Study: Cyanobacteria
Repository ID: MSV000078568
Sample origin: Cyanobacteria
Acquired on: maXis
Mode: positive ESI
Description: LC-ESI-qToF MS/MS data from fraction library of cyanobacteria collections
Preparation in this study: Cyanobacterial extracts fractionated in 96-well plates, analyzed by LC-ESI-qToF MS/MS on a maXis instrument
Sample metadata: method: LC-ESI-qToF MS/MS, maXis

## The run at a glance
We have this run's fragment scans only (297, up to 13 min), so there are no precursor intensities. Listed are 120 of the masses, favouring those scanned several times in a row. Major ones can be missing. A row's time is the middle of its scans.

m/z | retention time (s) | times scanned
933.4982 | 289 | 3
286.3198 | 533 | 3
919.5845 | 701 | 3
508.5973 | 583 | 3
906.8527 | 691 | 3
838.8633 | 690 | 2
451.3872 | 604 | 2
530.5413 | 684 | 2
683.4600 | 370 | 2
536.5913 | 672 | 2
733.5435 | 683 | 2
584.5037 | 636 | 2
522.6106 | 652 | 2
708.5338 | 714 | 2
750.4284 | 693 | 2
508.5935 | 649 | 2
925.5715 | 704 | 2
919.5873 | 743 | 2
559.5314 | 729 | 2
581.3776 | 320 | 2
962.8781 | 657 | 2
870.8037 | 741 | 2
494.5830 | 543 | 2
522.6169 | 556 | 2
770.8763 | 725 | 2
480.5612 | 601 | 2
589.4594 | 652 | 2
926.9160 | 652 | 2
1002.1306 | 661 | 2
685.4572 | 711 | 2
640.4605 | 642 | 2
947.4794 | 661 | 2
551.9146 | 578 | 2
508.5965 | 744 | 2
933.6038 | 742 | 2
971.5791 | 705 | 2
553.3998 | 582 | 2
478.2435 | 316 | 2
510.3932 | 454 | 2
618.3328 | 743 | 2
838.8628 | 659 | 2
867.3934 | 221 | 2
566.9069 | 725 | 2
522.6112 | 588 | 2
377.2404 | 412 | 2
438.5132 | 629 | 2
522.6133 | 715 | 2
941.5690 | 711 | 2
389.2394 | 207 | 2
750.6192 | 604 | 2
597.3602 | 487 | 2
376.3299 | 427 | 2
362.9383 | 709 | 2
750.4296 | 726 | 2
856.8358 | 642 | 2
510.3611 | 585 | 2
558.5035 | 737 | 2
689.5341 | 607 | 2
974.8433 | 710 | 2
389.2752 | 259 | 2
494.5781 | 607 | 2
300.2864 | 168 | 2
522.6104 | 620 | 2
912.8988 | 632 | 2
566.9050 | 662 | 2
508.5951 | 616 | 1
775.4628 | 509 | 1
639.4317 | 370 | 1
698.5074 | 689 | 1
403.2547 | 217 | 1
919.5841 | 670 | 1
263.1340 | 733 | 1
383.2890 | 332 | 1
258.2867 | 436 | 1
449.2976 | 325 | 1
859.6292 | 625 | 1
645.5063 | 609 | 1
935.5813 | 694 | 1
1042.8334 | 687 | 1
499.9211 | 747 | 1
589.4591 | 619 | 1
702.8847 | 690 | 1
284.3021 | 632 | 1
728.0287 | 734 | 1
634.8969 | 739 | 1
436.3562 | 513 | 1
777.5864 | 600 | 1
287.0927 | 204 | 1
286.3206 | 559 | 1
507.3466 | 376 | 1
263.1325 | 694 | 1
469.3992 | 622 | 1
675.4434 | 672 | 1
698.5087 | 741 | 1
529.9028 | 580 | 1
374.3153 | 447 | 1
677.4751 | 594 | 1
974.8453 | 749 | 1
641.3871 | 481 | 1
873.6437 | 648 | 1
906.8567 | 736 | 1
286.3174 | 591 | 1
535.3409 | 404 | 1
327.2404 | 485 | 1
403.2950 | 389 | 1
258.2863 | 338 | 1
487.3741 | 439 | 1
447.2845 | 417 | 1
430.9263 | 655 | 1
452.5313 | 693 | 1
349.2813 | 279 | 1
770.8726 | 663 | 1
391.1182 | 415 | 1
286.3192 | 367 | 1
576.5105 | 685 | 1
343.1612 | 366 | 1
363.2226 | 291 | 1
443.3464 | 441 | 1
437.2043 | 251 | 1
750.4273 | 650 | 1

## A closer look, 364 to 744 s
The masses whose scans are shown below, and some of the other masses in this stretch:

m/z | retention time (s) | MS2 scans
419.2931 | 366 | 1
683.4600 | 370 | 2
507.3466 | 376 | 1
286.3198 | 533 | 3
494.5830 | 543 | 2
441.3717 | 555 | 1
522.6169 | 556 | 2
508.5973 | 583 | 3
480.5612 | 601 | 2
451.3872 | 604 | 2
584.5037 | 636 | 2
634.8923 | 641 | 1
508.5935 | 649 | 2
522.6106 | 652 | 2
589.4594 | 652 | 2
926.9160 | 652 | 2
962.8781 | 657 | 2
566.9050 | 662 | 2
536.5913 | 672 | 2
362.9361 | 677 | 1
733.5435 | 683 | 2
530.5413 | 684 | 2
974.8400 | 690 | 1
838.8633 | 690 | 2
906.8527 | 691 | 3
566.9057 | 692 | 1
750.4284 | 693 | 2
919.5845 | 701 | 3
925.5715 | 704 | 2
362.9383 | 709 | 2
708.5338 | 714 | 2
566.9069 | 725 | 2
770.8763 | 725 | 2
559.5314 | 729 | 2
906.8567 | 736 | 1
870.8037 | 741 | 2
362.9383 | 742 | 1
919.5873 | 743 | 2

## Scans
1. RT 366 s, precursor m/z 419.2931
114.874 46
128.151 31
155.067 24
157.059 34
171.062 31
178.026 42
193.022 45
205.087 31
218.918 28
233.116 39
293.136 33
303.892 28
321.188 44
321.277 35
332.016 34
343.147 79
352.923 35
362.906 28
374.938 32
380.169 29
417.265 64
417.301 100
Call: Best ion formula, uncertain: C27H40NaO2+. Another ion of the same compound would help confirm this.

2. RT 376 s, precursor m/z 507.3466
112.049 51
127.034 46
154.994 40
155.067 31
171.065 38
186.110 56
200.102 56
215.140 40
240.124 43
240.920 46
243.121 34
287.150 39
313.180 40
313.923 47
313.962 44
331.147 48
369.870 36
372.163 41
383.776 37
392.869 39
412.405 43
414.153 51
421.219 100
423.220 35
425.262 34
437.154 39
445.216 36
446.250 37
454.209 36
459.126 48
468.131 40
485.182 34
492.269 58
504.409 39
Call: Best ion formula, uncertain: C26H52O7P+. Another ion of the same compound would help confirm this.

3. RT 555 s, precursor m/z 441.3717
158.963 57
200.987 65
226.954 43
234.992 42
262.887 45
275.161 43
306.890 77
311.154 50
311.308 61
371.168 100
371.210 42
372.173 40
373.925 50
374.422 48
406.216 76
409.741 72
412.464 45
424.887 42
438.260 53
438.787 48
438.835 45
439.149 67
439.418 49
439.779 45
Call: Best ion formula, uncertain: C30H49O2+. This scan alone may not settle the call.

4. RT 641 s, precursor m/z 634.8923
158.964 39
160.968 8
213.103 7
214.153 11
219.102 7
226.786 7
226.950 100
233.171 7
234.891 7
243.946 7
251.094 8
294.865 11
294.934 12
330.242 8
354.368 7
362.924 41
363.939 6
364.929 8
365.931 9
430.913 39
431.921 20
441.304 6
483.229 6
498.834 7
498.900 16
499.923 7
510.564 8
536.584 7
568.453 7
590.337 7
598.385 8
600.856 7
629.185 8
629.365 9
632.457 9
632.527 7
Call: Likely inorganic or metal-containing ion. This scan alone may not settle the call. Confidence 0.52.

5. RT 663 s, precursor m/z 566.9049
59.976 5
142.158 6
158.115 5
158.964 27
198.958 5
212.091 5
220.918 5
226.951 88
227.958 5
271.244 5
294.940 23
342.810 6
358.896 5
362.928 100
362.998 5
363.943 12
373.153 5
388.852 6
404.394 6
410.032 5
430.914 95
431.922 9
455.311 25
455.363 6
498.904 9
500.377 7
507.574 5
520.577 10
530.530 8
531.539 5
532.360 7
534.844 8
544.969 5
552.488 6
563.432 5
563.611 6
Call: Likely inorganic or metal-containing ion. Confidence 0.80.

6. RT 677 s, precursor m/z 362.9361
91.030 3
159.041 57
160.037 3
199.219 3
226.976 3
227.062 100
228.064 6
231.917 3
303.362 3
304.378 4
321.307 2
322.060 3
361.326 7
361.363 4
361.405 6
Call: Likely inorganic or metal-containing ion. This scan alone may not settle the call. Confidence 0.69.

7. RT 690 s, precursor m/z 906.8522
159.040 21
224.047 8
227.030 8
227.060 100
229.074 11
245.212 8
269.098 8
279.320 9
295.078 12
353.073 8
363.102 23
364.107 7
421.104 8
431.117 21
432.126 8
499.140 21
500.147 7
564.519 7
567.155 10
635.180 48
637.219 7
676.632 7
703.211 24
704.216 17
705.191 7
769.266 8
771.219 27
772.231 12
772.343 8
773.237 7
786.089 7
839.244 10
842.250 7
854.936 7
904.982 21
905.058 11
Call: Best ion formula, uncertain: C57H112NO6+. Some main peaks are unassigned, so the spectrum may be mixed.

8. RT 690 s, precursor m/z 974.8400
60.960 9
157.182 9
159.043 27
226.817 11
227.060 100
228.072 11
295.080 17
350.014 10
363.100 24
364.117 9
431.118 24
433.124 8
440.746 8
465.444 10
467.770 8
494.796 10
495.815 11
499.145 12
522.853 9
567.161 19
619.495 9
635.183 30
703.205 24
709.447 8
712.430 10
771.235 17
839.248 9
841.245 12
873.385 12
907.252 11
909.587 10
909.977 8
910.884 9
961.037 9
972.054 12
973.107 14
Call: Best ion formula, uncertain: C60H112NO8+.

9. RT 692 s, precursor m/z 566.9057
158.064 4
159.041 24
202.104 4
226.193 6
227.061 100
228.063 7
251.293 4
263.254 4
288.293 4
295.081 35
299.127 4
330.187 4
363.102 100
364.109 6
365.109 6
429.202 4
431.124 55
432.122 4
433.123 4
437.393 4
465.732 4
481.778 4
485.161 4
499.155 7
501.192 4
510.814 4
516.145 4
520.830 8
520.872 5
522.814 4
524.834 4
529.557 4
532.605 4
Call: Likely inorganic or metal-containing ion. This scan alone may not settle the call. Confidence 0.66.

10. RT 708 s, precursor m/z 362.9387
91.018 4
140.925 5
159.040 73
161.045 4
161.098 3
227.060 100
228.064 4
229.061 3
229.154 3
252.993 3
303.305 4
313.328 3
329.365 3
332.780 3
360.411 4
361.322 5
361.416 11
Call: Likely inorganic or metal-containing ion. This scan alone may not settle the call. Confidence 0.74.

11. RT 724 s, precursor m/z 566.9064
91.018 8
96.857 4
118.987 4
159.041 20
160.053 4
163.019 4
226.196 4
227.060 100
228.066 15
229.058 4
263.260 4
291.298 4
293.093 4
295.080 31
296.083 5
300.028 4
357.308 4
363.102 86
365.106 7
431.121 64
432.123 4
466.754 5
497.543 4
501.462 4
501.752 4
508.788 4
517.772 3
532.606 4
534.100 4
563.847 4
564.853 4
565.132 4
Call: Likely inorganic or metal-containing ion. This scan alone may not settle the call. Confidence 0.67.

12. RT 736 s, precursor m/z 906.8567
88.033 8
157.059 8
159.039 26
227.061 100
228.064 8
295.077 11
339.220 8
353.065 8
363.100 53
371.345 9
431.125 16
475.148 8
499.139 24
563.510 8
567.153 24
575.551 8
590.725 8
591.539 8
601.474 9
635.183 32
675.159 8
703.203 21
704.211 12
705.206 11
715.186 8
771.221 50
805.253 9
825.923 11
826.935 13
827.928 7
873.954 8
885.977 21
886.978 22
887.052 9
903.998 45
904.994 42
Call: Best ion formula, uncertain: C57H112NO6+. This scan alone may not settle the call. Some main peaks are unassigned, so the spectrum may be mixed.

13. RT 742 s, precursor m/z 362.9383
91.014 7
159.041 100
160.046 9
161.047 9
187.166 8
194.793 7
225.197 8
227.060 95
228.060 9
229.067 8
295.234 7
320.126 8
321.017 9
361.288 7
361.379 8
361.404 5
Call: Likely inorganic or metal-containing ion. This scan alone may not settle the call. Confidence 0.78.

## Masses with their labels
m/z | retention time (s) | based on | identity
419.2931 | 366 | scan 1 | tentatively C27H40NaO2+
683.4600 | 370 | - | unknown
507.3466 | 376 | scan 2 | tentatively C26H52O7P+
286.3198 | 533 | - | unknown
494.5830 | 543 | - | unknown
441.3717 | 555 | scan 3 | tentatively C30H49O2+
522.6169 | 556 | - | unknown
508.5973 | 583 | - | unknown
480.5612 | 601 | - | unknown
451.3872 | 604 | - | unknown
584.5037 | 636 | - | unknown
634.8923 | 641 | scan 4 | probably an inorganic or metal-containing ion
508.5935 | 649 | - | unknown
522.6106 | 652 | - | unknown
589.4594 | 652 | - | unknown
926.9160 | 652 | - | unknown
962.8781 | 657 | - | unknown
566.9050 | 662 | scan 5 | probably an inorganic or metal-containing ion
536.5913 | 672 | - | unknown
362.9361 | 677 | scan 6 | probably an inorganic or metal-containing ion
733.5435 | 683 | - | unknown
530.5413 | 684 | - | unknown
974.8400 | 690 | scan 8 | tentatively C60H112NO8+
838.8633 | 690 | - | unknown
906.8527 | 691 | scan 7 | tentatively C57H112NO6+ (the spectrum may be mixed)
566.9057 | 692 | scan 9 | probably an inorganic or metal-containing ion
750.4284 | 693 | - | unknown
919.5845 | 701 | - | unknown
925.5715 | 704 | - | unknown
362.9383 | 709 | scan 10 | probably an inorganic or metal-containing ion
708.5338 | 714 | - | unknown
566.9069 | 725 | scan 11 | probably an inorganic or metal-containing ion
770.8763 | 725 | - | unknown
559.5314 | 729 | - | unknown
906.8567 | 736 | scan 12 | tentatively C57H112NO6+ (the spectrum may be mixed)
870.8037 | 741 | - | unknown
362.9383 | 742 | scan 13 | probably an inorganic or metal-containing ion
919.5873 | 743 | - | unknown